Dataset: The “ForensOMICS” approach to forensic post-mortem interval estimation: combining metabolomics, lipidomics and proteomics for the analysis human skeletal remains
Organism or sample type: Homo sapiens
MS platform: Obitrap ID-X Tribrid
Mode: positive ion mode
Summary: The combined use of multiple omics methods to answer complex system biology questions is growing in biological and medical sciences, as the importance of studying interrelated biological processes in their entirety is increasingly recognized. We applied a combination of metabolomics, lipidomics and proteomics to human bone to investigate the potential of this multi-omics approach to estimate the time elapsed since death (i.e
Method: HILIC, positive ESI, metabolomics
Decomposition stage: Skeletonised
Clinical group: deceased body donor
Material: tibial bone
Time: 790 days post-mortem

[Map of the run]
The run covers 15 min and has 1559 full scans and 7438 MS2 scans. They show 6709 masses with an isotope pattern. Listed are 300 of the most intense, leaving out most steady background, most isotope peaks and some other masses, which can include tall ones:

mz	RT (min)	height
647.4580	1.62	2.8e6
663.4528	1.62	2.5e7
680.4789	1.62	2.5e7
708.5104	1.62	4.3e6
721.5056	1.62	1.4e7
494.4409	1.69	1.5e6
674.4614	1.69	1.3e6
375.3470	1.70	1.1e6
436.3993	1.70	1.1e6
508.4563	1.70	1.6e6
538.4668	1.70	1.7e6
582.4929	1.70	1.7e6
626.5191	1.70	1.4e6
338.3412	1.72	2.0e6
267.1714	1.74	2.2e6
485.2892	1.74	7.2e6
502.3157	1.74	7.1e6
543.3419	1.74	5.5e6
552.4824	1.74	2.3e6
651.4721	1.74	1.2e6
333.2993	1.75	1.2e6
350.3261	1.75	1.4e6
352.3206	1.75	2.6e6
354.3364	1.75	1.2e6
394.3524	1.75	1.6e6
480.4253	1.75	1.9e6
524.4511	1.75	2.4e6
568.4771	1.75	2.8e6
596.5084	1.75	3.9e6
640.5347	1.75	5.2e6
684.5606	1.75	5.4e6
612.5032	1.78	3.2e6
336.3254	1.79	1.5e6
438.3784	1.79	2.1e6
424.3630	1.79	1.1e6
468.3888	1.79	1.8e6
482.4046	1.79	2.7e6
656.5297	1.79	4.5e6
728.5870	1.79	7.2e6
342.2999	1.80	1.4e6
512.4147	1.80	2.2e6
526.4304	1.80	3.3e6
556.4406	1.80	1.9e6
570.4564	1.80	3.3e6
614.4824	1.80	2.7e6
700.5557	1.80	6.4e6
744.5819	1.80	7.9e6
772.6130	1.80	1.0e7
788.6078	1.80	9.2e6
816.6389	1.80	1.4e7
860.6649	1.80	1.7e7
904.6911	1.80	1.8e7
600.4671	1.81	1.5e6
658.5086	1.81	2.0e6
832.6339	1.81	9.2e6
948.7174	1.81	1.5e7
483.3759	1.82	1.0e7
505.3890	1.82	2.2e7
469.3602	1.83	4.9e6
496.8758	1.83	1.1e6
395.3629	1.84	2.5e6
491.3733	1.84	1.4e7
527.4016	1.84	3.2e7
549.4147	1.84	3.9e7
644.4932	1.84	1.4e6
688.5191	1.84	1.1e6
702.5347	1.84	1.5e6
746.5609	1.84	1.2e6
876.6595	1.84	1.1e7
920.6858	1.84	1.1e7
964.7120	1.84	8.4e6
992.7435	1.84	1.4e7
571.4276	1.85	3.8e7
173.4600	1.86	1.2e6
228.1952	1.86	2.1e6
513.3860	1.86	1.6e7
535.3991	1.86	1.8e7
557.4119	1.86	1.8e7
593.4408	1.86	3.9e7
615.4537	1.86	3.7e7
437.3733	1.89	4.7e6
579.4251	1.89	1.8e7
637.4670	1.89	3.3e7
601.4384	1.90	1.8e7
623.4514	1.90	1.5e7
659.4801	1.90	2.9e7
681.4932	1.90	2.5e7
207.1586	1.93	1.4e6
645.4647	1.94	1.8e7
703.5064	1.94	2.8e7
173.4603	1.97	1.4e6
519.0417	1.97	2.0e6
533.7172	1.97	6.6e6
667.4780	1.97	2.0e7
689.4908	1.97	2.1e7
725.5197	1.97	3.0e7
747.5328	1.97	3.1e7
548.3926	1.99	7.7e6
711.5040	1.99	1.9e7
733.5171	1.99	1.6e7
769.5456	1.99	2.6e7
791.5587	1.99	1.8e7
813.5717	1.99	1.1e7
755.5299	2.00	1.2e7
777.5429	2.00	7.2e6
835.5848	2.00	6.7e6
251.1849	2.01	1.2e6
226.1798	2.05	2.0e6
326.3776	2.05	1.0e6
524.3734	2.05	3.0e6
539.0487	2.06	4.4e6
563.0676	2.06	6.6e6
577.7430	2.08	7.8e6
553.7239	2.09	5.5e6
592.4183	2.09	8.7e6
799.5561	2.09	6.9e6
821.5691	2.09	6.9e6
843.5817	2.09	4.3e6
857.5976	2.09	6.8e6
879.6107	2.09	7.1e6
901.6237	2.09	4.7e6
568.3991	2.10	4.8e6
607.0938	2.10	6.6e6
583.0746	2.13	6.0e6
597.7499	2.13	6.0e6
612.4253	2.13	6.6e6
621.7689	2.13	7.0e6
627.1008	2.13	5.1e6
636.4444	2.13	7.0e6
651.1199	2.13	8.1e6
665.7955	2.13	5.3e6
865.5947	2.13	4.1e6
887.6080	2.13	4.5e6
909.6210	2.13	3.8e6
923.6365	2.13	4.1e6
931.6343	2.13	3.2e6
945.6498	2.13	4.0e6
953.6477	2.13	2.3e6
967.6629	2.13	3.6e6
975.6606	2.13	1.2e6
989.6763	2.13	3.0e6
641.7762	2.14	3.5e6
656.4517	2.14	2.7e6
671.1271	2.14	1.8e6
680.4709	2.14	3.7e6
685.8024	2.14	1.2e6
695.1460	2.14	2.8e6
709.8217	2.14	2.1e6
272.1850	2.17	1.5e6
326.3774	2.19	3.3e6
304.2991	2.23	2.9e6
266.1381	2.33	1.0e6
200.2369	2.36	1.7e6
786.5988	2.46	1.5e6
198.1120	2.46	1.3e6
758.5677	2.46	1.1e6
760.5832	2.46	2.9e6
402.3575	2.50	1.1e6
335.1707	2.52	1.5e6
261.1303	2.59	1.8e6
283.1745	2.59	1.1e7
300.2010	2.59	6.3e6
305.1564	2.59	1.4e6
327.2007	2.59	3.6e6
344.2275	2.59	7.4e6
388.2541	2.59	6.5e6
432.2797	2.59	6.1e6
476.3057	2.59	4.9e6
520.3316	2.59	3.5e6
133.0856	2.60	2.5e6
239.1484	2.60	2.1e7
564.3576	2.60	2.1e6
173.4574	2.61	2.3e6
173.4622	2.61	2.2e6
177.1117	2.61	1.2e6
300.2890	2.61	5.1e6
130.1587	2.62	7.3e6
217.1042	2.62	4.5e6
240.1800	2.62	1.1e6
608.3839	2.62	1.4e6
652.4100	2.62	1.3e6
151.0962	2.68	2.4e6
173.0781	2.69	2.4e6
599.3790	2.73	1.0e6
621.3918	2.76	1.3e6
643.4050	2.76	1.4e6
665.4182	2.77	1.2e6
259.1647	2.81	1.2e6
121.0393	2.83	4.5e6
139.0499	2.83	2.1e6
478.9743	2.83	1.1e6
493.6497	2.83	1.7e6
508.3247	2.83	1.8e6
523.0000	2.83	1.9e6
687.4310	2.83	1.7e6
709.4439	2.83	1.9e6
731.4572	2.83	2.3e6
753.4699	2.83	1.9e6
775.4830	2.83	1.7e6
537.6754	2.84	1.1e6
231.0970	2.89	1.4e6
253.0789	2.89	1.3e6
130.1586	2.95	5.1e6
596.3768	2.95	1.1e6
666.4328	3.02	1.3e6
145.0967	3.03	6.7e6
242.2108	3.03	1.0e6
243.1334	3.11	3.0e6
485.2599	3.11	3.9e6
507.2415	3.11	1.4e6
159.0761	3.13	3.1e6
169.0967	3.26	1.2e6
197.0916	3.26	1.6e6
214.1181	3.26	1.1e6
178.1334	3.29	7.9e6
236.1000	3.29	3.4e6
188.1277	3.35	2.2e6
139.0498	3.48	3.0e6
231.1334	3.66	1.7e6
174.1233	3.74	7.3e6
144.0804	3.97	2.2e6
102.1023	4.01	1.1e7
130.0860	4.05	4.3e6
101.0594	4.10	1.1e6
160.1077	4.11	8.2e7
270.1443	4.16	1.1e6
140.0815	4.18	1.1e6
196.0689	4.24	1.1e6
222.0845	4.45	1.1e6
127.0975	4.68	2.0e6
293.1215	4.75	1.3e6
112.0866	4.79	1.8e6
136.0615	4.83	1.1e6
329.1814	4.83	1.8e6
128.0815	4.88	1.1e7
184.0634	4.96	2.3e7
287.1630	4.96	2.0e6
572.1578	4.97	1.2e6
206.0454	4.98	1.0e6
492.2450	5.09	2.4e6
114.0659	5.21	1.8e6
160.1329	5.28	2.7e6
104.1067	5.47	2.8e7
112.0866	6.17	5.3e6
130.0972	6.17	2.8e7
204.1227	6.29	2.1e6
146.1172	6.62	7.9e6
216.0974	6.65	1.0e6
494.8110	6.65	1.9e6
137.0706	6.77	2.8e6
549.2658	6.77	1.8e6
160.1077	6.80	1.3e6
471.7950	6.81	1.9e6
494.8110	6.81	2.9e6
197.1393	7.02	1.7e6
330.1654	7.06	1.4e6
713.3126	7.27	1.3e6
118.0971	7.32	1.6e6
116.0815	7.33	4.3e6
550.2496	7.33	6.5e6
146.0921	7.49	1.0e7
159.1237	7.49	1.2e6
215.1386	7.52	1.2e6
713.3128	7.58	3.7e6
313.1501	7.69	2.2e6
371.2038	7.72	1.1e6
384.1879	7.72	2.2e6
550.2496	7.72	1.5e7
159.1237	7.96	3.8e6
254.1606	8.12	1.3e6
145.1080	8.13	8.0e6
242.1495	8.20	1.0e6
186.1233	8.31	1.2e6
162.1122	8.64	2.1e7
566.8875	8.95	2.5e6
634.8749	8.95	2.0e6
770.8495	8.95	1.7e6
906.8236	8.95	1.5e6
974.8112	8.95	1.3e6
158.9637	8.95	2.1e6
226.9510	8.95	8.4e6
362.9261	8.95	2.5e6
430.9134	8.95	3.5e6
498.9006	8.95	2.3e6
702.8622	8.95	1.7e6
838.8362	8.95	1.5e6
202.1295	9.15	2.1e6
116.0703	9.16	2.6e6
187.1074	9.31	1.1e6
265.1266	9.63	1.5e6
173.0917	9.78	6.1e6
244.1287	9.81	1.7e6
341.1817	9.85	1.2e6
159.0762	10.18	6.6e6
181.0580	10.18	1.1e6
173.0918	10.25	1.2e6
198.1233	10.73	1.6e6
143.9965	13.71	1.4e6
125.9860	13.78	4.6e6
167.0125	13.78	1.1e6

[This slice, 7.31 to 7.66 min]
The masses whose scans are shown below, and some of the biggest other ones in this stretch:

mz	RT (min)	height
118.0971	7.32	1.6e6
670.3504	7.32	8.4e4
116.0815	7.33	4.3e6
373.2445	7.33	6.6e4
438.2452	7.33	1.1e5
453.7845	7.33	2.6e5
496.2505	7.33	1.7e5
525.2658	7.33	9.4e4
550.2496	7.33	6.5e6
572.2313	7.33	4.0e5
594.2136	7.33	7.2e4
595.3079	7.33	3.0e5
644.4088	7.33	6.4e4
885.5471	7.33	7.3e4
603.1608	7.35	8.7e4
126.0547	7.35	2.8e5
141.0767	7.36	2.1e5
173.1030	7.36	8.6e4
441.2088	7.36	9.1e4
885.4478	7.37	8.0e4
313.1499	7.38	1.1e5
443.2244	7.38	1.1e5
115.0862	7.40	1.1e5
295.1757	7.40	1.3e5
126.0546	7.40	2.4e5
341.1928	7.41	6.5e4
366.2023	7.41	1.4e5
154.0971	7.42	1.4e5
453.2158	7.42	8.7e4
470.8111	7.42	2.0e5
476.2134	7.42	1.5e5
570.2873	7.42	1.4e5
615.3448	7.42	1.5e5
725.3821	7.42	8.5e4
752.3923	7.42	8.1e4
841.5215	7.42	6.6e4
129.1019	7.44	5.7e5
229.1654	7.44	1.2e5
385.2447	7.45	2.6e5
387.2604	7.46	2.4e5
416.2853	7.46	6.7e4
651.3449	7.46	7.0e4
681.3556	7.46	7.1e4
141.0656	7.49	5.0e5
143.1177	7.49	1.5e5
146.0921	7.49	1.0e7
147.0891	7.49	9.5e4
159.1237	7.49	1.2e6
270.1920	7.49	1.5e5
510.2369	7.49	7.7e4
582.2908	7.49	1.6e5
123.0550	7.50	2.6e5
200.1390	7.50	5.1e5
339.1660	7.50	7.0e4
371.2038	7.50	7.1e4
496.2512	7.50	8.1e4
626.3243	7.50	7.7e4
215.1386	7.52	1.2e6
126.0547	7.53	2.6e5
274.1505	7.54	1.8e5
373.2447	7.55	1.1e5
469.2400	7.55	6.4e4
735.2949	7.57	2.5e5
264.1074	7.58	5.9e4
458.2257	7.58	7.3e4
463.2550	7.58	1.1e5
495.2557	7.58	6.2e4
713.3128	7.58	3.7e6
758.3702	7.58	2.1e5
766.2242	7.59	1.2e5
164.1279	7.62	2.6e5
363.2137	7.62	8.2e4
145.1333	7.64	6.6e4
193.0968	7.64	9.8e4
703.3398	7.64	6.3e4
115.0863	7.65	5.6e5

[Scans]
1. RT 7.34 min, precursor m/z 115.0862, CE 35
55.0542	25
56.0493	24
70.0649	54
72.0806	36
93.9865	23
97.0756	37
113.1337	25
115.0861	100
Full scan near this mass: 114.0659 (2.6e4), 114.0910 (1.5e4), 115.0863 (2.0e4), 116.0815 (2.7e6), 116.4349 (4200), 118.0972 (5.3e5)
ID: Ion C5H11N2O+, likely [M+H]+ of C5H10N2O; structure open.
Assigned peaks:
55.0542 = C4H7+ (loss of CH4N2O)
56.0493 = C3H6N+ (loss of C2H5NO)
70.0649 = C4H8N+ (loss of CH3NO)
72.0806 = C4H10N+ (loss of HNCO)
97.0756 = C5H9N2+ (loss of H2O)
115.0861 = precursor

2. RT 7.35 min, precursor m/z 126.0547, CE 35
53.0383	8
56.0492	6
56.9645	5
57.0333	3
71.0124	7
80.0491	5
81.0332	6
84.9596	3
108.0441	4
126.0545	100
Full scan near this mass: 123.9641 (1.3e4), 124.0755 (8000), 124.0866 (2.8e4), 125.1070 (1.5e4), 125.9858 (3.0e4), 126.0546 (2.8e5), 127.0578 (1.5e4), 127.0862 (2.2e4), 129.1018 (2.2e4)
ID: Composition C6H8NO2+; not identified further.
Assigned peaks:
53.0383 = C4H5+ (loss of C2H3NO2)
56.0492 = C3H6N+ (loss of C3H2O2)
57.0333 = C3H5O+ (loss of C3H3NO)
71.0124 = C3H3O2+ (loss of C3H5N)
80.0491 = C5H6N+ (loss of CH2O2)
81.0332 = C5H5O+ (loss of CH3NO)
108.0441 = C6H6NO+ (loss of H2O)
126.0545 = precursor

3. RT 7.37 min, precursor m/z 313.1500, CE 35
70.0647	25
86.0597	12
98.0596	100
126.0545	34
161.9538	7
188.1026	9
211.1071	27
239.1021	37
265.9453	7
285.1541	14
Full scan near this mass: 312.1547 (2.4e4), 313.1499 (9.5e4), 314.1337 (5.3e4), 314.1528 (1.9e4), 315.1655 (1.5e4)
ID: Ion C13H21N4O5+, likely [M+H]+ of C13H20N4O5; structure open.
Assigned peaks:
70.0647 = C4H8N+
86.0597 = C4H8NO+
98.0596 = C5H8NO+
126.0545 = C6H8NO2+
188.1026 = C7H14N3O3+
211.1071 = C10H15N2O3+
239.1021 = C11H15N2O4+ (loss of C2H6N2O)
285.1541 = C12H21N4O4+ (loss of CO)
Possible structures for C13H20N4O5 [M+H]+ (probability):
NC(=O)CNC(=O)C1CC(O)CN1C(=O)C1CCCN1C=O (in silico): 0.20
none of these: 0.80

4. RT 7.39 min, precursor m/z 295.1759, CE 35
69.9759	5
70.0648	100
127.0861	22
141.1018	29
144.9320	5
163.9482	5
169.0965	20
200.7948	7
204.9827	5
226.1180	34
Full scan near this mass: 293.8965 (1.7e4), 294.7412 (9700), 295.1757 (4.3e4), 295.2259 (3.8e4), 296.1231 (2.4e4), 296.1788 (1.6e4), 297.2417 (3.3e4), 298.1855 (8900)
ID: Not annotated. The spectrum may be mixed.

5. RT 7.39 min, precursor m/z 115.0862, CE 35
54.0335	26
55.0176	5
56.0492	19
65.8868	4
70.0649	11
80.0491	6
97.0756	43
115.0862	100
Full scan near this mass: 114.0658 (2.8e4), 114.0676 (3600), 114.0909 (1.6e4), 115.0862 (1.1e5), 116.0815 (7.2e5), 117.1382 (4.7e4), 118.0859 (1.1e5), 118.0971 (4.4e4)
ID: Composition C5H11N2O+; not identified further.
Assigned peaks:
54.0335 = C3H4N+ (loss of C2H7NO)
55.0176 = C3H3O+ (loss of C2H8N2)
56.0492 = C3H6N+ (loss of C2H5NO)
70.0649 = C4H8N+ (loss of CH3NO)
80.0491 = C5H6N+ (loss of H2O + NH3)
97.0756 = C5H9N2+ (loss of H2O)
115.0862 = precursor

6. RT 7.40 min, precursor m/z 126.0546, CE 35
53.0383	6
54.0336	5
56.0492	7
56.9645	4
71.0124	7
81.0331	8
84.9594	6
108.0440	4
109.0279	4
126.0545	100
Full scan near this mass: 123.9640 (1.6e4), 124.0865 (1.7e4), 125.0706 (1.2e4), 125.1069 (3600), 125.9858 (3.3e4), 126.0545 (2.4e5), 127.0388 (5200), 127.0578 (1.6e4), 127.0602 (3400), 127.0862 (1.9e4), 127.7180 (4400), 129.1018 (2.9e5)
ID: Composition C6H8NO2+; not identified further.
Assigned peaks:
53.0383 = C4H5+ (loss of C2H3NO2)
54.0336 = C3H4N+ (loss of C3H4O2)
56.0492 = C3H6N+ (loss of C3H2O2)
71.0124 = C3H3O2+ (loss of C3H5N)
81.0331 = C5H5O+ (loss of CH3NO)
108.0440 = C6H6NO+ (loss of H2O)
109.0279 = C6H5O2+ (loss of NH3)
126.0545 = precursor

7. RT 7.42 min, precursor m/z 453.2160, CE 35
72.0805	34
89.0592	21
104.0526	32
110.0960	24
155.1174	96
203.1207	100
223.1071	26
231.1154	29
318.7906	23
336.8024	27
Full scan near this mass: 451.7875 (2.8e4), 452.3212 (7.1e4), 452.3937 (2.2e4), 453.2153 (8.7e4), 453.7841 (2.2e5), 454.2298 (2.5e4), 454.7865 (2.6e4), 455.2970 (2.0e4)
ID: Unassigned. The spectrum may be mixed.

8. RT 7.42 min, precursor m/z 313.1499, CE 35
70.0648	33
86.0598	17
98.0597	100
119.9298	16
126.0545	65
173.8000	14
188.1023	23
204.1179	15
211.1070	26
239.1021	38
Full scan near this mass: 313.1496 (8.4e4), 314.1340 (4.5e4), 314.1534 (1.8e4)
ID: Ion C13H21N4O5+, likely [M+H]+ of C13H20N4O5; structure open.
Assigned peaks:
70.0648 = C4H8N+
86.0598 = C4H8NO+
98.0597 = C5H8NO+
126.0545 = C6H8NO2+
188.1023 = C7H14N3O3+
211.1070 = C10H15N2O3+
239.1021 = C11H15N2O4+ (loss of C2H6N2O)
Possible structures for C13H20N4O5 [M+H]+ (probability):
NC(=O)CNC(=O)C1CC(O)CN1C(=O)C1CCCN1C=O (in silico): 0.20
none of these: 0.80

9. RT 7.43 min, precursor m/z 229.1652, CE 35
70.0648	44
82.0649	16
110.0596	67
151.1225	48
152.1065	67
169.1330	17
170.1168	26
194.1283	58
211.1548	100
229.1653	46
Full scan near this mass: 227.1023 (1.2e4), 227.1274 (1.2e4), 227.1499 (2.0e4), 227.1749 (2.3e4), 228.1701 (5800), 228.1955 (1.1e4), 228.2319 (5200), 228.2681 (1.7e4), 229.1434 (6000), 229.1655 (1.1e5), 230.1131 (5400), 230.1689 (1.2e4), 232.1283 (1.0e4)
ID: Composition C10H21N4O2+; not identified further.
Assigned peaks:
70.0648 = C4H8N+
82.0649 = C5H8N+
110.0596 = C6H8NO+
151.1225 = C9H15N2+ (loss of CH6N2O2)
152.1065 = C9H14NO+ (loss of CH7N3O)
169.1330 = C9H17N2O+ (loss of CH4N2O)
170.1168 = C9H16NO2+ (loss of CH5N3)
194.1283 = C10H16N3O+ (loss of H2O + NH3)
211.1548 = C10H19N4O+ (loss of H2O)
229.1653 = precursor

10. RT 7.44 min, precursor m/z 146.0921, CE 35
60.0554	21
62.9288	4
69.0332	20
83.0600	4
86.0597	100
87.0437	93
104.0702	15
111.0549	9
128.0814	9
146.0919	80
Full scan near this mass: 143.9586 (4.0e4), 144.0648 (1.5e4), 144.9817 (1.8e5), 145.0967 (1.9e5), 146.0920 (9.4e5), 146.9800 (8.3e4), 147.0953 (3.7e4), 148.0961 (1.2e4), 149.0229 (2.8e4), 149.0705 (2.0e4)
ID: Neutral formula C5H11N3O2 ([M+H]+); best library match 4-guanidinobutanoic acid, SMILES NC(N)=NCCCC(=O)O.
Assigned peaks:
69.0332 = C4H5O+ (loss of CH7N3O)
83.0600 = C4H7N2+ (loss of CH5NO2)
86.0597 = C4H8NO+ (loss of CH4N2O)
87.0437 = C4H7O2+ from *CCCC(=O)O
104.0702 = C4H10NO2+ (loss of CH2N2)
111.0549 = C5H7N2O+ (loss of H2O + NH3)
128.0814 = C5H10N3O+ (loss of H2O)
146.0919 = precursor

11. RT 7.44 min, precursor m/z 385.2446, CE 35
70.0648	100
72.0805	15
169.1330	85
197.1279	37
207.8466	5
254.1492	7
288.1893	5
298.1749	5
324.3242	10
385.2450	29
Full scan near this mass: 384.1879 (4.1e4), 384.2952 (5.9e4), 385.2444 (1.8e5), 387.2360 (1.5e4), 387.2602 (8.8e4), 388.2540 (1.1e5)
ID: Ion C18H33N4O5+, likely [M+H]+ of C18H32N4O5; structure open. Likely class: Polypeptides.
Assigned peaks:
70.0648 = C4H8N+
72.0805 = C4H10N+
169.1330 = C9H17N2O+
197.1279 = C10H17N2O2+
254.1492 = C12H20N3O3+
298.1749 = C14H24N3O4+ (loss of C4H9NO)
385.2450 = precursor

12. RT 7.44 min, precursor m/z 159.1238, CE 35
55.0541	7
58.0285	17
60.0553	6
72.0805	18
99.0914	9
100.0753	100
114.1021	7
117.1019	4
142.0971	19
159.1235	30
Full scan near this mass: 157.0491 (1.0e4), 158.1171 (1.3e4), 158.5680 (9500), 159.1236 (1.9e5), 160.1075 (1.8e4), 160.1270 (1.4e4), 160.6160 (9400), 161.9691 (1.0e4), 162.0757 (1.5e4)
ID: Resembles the [M+H]+ spectrum of a known compound (CCCCC(=O)NCCCCN=C(N)N, m/z 215.1866); the precursor differs by -C4H8. That gives C6H14N4O ([M+H]+). The formula is firmer than the structure.
Assigned peaks:
58.0285 = C2H4NO+
72.0805 = C4H10N+ (loss of C2H5N3O)
99.0914 = C5H11N2+ (loss of CH4N2O)
100.0753 = C5H10NO+ (loss of CH5N3)
114.1021 = C5H12N3+ (loss of CH3NO)
117.1019 = C5H13N2O+ (loss of CH2N2)
142.0971 = C6H12N3O+ (loss of NH3)
159.1235 = precursor

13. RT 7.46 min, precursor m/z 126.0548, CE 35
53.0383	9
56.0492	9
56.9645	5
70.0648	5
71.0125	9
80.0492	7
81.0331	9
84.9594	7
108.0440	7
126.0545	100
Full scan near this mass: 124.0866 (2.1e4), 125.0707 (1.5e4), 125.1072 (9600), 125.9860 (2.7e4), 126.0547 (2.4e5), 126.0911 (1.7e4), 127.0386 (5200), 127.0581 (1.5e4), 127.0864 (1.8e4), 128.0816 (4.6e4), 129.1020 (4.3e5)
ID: Composition C6H8NO2+; not identified further.
Assigned peaks:
53.0383 = C4H5+ (loss of C2H3NO2)
56.0492 = C3H6N+ (loss of C3H2O2)
70.0648 = C4H8N+ (loss of C2O2)
71.0125 = C3H3O2+ (loss of C3H5N)
80.0492 = C5H6N+ (loss of CH2O2)
81.0331 = C5H5O+ (loss of CH3NO)
108.0440 = C6H6NO+ (loss of H2O)
126.0545 = precursor

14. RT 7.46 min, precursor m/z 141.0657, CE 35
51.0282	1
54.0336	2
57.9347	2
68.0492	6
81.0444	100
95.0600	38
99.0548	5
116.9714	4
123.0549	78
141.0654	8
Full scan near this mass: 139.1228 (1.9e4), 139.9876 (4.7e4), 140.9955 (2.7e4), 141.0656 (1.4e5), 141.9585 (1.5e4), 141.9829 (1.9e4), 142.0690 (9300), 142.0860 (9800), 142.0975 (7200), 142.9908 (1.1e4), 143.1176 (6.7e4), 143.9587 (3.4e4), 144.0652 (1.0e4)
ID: [M+H]+ of C6H8N2O2; best candidate, uncertain: imidazole propionate, O=C(O)CCc1c[nH]cn1. Likely class: Azoles.
Assigned peaks:
68.0492 = C4H6N+ (loss of C2H3NO2)
81.0444 = C4H5N2+ (loss of C2H4O2)
95.0600 = C5H7N2+ (loss of CH2O2)
99.0548 = C4H7N2O+ (loss of C2H2O)
123.0549 = C6H7N2O+ (loss of H2O)
141.0654 = precursor
Possible structures for C6H8N2O2 [M+H]+ (probability):
imidazole propionate, O=C(O)CCc1c[nH]cn1: 0.53
2-(1,2-dihydropyrazin-2-yl)acetic acid, O=C(O)CC1C=NC=CN1: 0.05
none of these: 0.42

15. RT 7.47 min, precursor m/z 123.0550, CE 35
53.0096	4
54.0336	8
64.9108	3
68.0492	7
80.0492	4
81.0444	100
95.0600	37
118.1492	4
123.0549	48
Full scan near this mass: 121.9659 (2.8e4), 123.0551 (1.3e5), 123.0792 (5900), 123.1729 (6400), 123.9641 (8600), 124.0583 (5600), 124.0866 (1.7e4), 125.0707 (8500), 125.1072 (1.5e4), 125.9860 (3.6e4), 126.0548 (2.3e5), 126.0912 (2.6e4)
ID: Comes out with scan 14, and together they fit one molecule, C6H8N2O2, as [M+H]+ there and [M+H-H2O]+ here. The ion is then C6H7N2O+.
Assigned peaks:
54.0336 = C3H4N+ (loss of C3H3NO)
68.0492 = C4H6N+ (loss of C2HNO)
80.0492 = C5H6N+ (loss of HNCO)
81.0444 = C4H5N2+ (loss of C2H2O)
95.0600 = C5H7N2+ (loss of CO)
123.0549 = precursor

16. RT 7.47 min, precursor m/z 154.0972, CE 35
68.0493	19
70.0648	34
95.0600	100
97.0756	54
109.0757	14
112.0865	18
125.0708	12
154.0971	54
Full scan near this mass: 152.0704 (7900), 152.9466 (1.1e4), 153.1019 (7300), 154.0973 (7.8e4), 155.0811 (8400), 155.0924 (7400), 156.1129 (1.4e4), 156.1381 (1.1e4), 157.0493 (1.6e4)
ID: Composition C7H12N3O+; not identified further.
Assigned peaks:
68.0493 = C4H6N+ (loss of C3H6N2O)
70.0648 = C4H8N+ (loss of C3H4N2O)
95.0600 = C5H7N2+ (loss of C2H5NO)
97.0756 = C5H9N2+ (loss of C2H3NO)
109.0757 = C6H9N2+ (loss of CH3NO)
112.0865 = C5H10N3+ (loss of C2H2O)
125.0708 = C6H9N2O+ (loss of CH3N)
154.0971 = precursor

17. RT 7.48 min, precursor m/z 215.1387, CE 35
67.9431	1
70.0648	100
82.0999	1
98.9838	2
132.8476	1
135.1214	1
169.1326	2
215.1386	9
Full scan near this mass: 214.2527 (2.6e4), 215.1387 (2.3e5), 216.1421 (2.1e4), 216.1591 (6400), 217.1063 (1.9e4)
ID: Composition C10H19N2O3+; not identified further.
Assigned peaks:
70.0648 = C4H8N+
215.1386 = precursor

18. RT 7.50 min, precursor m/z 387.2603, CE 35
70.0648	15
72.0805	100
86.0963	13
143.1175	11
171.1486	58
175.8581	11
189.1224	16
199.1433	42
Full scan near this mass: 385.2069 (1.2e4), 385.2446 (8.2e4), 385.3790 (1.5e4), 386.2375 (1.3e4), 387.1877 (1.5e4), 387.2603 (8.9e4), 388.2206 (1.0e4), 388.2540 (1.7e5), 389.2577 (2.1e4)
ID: Ion C18H35N4O5+, likely [M+H]+ of C18H34N4O5; structure open. Likely class: Polypeptides.
Assigned peaks:
70.0648 = C4H8N+
72.0805 = C4H10N+
86.0963 = C5H12N+
143.1175 = C7H15N2O+
171.1486 = C9H19N2O+
189.1224 = C8H17N2O3+
199.1433 = C10H19N2O2+
Possible structures for C18H34N4O5 [M+H]+ (probability):
CC(NC(=O)C(NC(=O)C(NC(=O)C(N)C(C)C)C(C)C)C(C)C)C(=O)O (in silico): 0.14
none of these: 0.86

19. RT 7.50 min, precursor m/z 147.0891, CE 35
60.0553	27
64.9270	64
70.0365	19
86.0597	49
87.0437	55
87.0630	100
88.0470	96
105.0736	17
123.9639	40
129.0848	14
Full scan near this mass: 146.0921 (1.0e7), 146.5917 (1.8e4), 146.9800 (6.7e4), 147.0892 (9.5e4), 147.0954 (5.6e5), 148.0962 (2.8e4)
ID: No annotation. The spectrum may be mixed.

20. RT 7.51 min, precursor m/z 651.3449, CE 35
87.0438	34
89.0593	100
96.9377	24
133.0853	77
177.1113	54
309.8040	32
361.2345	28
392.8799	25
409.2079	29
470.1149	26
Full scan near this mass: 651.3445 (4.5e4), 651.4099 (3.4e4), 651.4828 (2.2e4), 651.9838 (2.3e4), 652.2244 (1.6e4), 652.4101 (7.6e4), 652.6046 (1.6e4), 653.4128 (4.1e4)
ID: No annotation. The spectrum may be mixed.

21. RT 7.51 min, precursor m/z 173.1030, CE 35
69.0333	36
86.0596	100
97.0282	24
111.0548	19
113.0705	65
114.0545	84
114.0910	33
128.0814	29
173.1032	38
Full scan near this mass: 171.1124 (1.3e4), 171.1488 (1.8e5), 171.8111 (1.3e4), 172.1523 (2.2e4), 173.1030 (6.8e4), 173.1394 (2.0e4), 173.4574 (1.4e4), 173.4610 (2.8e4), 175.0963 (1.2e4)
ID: Ion C6H13N4O2+, likely [M+H]+ of C6H12N4O2; structure open.
Assigned peaks:
69.0333 = C4H5O+
86.0596 = C4H8NO+ (loss of C2H5N3O)
111.0548 = C5H7N2O+ (loss of CH6N2O)
113.0705 = C5H9N2O+ (loss of CH4N2O)
114.0545 = C5H8NO2+ (loss of CH5N3)
128.0814 = C5H10N3O+ (loss of CH3NO)
173.1032 = precursor
Possible structures for C6H12N4O2 [M+H]+ (probability):
N=C(N)NCCCC(=O)C(N)=O (in silico): 0.14
none of these: 0.86

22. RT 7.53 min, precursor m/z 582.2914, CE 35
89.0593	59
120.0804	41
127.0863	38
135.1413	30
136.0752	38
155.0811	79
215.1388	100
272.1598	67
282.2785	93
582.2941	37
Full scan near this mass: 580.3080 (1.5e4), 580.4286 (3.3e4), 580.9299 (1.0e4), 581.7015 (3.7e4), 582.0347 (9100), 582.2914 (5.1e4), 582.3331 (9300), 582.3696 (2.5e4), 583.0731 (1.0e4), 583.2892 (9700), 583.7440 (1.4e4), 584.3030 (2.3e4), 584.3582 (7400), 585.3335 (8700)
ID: Ion C30H40N5O7+, likely [M+H]+ of C30H39N5O7; structure open.
Assigned peaks:
120.0804 = C8H10N+
127.0863 = C6H11N2O+
136.0752 = C8H10NO+
155.0811 = C7H11N2O2+
215.1388 = C10H19N2O3+
272.1598 = C12H22N3O4+
582.2941 = precursor

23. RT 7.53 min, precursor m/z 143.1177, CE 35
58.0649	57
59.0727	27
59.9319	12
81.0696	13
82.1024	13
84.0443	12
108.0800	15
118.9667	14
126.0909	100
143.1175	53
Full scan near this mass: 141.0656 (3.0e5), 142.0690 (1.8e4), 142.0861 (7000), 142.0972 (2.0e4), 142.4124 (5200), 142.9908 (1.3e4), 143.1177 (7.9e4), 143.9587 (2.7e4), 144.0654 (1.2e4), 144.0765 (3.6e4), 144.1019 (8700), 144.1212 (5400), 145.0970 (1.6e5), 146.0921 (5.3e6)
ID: Composition C7H15N2O+; not identified further.
Assigned peaks:
58.0649 = C3H8N+ (loss of C4H7NO)
81.0696 = C6H9+ (loss of CH6N2O)
84.0443 = C4H6NO+ (loss of C3H9N)
108.0800 = C7H10N+ (loss of H2O + NH3)
126.0909 = C7H12NO+ (loss of NH3)
143.1175 = precursor

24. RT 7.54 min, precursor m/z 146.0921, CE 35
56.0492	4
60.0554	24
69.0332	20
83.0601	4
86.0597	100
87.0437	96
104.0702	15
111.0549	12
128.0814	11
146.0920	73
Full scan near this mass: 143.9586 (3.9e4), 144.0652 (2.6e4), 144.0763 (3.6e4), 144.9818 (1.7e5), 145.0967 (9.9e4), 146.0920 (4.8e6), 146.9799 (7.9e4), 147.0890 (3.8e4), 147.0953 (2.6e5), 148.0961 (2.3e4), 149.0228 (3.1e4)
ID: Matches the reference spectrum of 4-guanidinobutanoic acid. Formula C5H11N3O2, ion [M+H]+, structure NC(N)=NCCCC(=O)O.
Assigned peaks:
56.0492 = C3H6N+ (loss of C2H6N2O2)
69.0332 = C4H5O+ (loss of CH7N3O)
83.0601 = C4H7N2+ (loss of CH5NO2)
86.0597 = C4H8NO+ (loss of CH4N2O)
87.0437 = C4H7O2+ from *CCCC(=O)O
104.0702 = C4H10NO2+ (loss of CH2N2)
111.0549 = C5H7N2O+ (loss of H2O + NH3)
128.0814 = C5H10N3O+ (loss of H2O)
146.0920 = precursor

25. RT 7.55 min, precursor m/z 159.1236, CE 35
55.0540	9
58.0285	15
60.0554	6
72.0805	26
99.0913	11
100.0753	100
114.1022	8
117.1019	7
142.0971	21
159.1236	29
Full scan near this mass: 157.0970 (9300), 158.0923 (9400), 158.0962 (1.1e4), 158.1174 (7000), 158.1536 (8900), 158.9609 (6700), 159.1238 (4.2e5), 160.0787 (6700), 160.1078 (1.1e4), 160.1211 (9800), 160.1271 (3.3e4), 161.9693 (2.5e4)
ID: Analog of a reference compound (CCCCC(=O)NCCCCN=C(N)N); mass difference -56.0626, -C4H8. Ion C6H15N4O+, neutral C6H14N4O. The scaffold is a hypothesis.
Assigned peaks:
58.0285 = C2H4NO+
72.0805 = C4H10N+ (loss of C2H5N3O)
99.0913 = C5H11N2+ (loss of CH4N2O)
100.0753 = C5H10NO+ (loss of CH5N3)
114.1022 = C5H12N3+ (loss of CH3NO)
117.1019 = C5H13N2O+ (loss of CH2N2)
142.0971 = C6H12N3O+ (loss of NH3)
159.1236 = precursor

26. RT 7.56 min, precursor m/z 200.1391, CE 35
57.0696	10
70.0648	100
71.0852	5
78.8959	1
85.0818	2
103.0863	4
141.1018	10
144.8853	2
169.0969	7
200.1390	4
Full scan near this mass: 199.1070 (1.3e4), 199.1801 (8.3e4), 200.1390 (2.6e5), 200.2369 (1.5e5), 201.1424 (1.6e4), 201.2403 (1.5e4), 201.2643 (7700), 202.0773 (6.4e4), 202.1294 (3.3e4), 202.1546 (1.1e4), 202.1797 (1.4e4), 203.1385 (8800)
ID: Composition C9H18N3O2+; not identified further.
Assigned peaks:
57.0696 = C4H9+
70.0648 = C4H8N+
71.0852 = C5H11+
141.1018 = C7H13N2O+ (loss of C2H5NO)
169.0969 = C8H13N2O2+ (loss of CH5N)
200.1390 = precursor

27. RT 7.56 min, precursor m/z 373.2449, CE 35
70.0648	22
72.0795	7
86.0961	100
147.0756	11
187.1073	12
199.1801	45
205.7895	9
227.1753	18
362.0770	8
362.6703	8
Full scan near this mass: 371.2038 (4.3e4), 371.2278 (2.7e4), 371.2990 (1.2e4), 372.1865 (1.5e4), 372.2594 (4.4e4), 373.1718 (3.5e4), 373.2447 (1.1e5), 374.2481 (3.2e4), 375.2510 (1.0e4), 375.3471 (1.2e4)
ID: Ion C17H33N4O5+, likely [M+H]+ of C17H32N4O5; structure open.
Assigned peaks:
70.0648 = C4H8N+
86.0961 = C5H12N+
147.0756 = C5H11N2O3+
187.1073 = C8H15N2O3+
199.1801 = C11H23N2O+
227.1753 = C12H23N2O2+

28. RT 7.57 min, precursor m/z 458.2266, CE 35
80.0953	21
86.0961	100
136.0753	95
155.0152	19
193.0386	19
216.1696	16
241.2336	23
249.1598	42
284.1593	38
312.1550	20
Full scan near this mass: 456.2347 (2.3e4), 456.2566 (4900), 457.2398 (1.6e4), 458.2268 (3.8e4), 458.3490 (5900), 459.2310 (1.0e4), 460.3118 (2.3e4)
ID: Ion C24H32N3O6+, likely [M+H]+ of C24H31N3O6; structure open. Likely class: Polypeptides. A better scan would help confirm this.
Assigned peaks:
86.0961 = C5H12N+
136.0753 = C8H10NO+
216.1696 = C10H22N3O2+
249.1598 = C14H21N2O2+
284.1593 = C13H22N3O4+
312.1550 = C14H22N3O5+

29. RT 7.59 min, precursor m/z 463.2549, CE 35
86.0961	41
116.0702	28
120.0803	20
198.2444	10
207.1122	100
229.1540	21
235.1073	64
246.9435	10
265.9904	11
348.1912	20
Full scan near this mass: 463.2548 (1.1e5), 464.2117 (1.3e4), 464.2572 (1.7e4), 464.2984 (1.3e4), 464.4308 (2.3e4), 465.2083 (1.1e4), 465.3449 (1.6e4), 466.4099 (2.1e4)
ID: Ion C23H35N4O6+, likely [M+H]+ of C23H34N4O6; structure open. Likely class: Polypeptides.
Assigned peaks:
86.0961 = C5H12N+
116.0702 = C5H10NO2+
120.0803 = C8H10N+
207.1122 = C11H15N2O2+
229.1540 = C11H21N2O3+
235.1073 = C12H15N2O3+
348.1912 = C18H26N3O4+
Possible structures for C23H34N4O6 [M+H]+ (probability):
CCC(C)C(NC(=O)C(Cc1ccccc1)NC(=O)C(N)CO)C(=O)N1CCCC1C(=O)O (in silico): 0.07
CC(C)CC(NC(=O)C(Cc1ccccc1)NC(=O)C(N)CO)C(=O)N1CCCC1C(=O)O (in silico): 0.07
none of these: 0.86

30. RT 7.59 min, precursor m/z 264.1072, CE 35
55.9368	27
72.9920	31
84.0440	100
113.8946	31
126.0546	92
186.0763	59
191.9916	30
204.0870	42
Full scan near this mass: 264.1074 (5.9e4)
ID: Best ion formula, uncertain: C10H18NO7+.
Assigned peaks:
72.9920 = C2HO3+
84.0440 = C4H6NO+
126.0546 = C6H8NO2+
186.0763 = C8H12NO4+ (loss of C2H6O3)
Possible structures for C10H17NO7 [M+H]+ (probability):
CC(=O)NC1C(O)OC(COC(C)=O)C(O)C1O: 0.26
CC(=O)NC1C(O)OC(CO)C(OC(C)=O)C1O: 0.15
CC(=O)NC1C(OCC=O)OC(CO)C(O)C1O: 0.04
none of these: 0.55

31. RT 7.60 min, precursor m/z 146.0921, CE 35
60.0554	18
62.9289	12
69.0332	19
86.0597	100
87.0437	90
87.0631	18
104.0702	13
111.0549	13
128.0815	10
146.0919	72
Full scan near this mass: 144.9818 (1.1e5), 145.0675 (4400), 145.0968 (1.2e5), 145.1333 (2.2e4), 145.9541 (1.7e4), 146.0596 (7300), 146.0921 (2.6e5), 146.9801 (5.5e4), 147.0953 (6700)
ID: Ion C5H12N3O2+, likely [M+H]+ of C5H11N3O2; structure open.
Assigned peaks:
69.0332 = C4H5O+ (loss of CH7N3O)
86.0597 = C4H8NO+ (loss of CH4N2O)
87.0437 = C4H7O2+ (loss of CH5N3)
104.0702 = C4H10NO2+ (loss of CH2N2)
111.0549 = C5H7N2O+ (loss of H2O + NH3)
128.0815 = C5H10N3O+ (loss of H2O)
146.0919 = precursor
Possible structures for C5H11N3O2 [M+H]+ (probability):
4-guanidinobutanoic acid, NC(N)=NCCCC(=O)O: 0.40
4-(hydrazinylmethylideneamino)butanoic acid, NN=CNCCCC(=O)O: 0.09
none of these: 0.51

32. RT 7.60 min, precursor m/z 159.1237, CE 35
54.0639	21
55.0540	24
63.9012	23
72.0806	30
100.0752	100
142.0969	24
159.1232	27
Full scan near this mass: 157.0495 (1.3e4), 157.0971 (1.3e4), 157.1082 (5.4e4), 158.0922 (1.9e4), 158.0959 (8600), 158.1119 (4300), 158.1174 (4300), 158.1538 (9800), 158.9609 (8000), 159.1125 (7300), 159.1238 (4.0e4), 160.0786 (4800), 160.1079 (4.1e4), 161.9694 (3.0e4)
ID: Ion C6H15N4O+, likely [M+H]+ of C6H14N4O; structure open.
Assigned peaks:
55.0540 = C4H7+
72.0806 = C4H10N+ (loss of C2H5N3O)
100.0752 = C5H10NO+ (loss of CH5N3)
142.0969 = C6H12N3O+ (loss of NH3)
159.1232 = precursor
Possible structures for C6H14N4O [M+H]+ (probability):
N-[4-(diaminomethylideneamino)butyl]formamide, N=C(N)NCCCCNC=O (in silico): 0.16
N=COCCCCNC(=N)N (in silico): 0.03
none of these: 0.81

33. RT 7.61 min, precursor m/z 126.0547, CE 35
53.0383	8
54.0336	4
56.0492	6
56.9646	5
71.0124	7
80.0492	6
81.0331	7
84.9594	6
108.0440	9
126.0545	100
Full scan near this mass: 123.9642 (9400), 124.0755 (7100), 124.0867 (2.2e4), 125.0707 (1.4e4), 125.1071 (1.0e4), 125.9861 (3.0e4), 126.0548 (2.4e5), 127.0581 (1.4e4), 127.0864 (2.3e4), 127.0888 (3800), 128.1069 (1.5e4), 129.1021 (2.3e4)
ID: Composition C6H8NO2+; not identified further.
Assigned peaks:
53.0383 = C4H5+ (loss of C2H3NO2)
54.0336 = C3H4N+ (loss of C3H4O2)
56.0492 = C3H6N+ (loss of C3H2O2)
71.0124 = C3H3O2+ (loss of C3H5N)
80.0492 = C5H6N+ (loss of CH2O2)
81.0331 = C5H5O+ (loss of CH3NO)
108.0440 = C6H6NO+ (loss of H2O)
126.0545 = precursor

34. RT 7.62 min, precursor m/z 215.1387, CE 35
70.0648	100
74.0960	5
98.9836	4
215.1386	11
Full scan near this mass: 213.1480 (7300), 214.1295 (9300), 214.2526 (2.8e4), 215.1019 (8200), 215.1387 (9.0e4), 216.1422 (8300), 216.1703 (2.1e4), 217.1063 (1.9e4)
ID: Composition C10H19N2O3+; not identified further.
Assigned peaks:
70.0648 = C4H8N+
74.0960 = C4H12N+
215.1386 = precursor

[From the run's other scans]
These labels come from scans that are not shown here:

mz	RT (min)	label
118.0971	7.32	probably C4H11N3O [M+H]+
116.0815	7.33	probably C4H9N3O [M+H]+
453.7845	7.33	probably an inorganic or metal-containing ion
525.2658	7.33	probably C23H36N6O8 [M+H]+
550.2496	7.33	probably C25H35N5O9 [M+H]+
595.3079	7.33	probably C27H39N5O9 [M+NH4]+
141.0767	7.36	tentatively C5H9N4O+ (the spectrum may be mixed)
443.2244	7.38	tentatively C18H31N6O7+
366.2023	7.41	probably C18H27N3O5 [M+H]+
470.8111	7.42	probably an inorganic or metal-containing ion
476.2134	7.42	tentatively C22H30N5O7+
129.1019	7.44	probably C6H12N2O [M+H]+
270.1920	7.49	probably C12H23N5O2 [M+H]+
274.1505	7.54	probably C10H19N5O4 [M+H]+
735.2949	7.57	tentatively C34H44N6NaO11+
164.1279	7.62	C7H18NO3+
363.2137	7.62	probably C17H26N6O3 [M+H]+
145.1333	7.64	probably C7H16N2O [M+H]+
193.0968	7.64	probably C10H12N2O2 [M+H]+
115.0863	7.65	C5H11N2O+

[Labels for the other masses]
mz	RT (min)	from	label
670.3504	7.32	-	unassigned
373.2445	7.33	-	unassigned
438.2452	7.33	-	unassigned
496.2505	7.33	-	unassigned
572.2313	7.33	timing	probably [M+Na]+ of the molecule that gives 550.2496 (C25H35N5O9)
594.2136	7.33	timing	probably [M+2Na-H]+ of the molecule that gives 550.2496 (C25H35N5O9)
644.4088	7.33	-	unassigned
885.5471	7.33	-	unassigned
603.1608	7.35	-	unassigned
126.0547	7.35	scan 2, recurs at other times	C6H8NO2+ (perhaps background, or a peak's tail)
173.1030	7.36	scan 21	probably C6H12N4O2 [M+H]+
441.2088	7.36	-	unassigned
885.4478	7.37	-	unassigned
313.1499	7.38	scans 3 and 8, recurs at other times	probably C13H20N4O5 [M+H]+ (perhaps background, or a peak's tail)
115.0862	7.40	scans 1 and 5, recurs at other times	probably C5H10N2O [M+H]+ (perhaps background, or a peak's tail)
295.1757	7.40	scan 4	unassigned
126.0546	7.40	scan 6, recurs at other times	C6H8NO2+ (perhaps background, or a peak's tail)
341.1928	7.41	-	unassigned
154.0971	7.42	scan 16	C7H12N3O+
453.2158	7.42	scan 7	unassigned
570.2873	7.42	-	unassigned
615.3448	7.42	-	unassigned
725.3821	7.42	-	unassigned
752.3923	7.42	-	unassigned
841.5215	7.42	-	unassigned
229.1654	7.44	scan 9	C10H21N4O2+
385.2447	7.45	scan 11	probably C18H32N4O5 [M+H]+
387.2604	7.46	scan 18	probably C18H34N4O5 [M+H]+
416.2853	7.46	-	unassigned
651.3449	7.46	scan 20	unassigned
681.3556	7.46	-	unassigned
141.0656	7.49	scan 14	tentatively imidazole propionate, C6H8N2O2 [M+H]+
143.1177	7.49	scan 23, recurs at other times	C7H15N2O+ (perhaps background, or a peak's tail)
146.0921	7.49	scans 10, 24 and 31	putatively 4-guanidinobutanoic acid, C5H11N3O2 [M+H]+
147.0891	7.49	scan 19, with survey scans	probably an isotope peak of 146.0921
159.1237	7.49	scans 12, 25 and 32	probably C6H14N4O [M+H]+
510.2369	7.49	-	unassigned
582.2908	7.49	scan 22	probably C30H39N5O7 [M+H]+
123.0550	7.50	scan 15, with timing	probably [M+H-H2O]+ of the molecule that gives 141.0656 (tentatively imidazole propionate)
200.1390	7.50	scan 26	C9H18N3O2+
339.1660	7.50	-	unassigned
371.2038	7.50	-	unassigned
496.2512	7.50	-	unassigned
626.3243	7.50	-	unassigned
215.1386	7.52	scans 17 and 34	C10H19N2O3+
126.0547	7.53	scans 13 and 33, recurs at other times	C6H8NO2+ (perhaps background, or a peak's tail)
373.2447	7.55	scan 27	probably C17H32N4O5 [M+H]+
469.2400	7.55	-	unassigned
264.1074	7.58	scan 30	tentatively C10H18NO7+
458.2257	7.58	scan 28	probably C24H31N3O6 [M+H]+
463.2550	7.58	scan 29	probably C23H34N4O6 [M+H]+
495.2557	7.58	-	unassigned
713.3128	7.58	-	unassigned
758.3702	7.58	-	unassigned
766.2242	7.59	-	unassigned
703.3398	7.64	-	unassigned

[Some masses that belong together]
- At 7.33 min, 3 masses probably come from one molecule, C25H35N5O9: 550.2496 [M+H]+, 572.2313 [M+Na]+ and 594.2136 [M+2Na-H]+.
- At 7.49 min, 2 masses probably come from one molecule, tentatively imidazole propionate (C6H8N2O2): 141.0656 [M+H]+ and 123.0550 [M+H-H2O]+.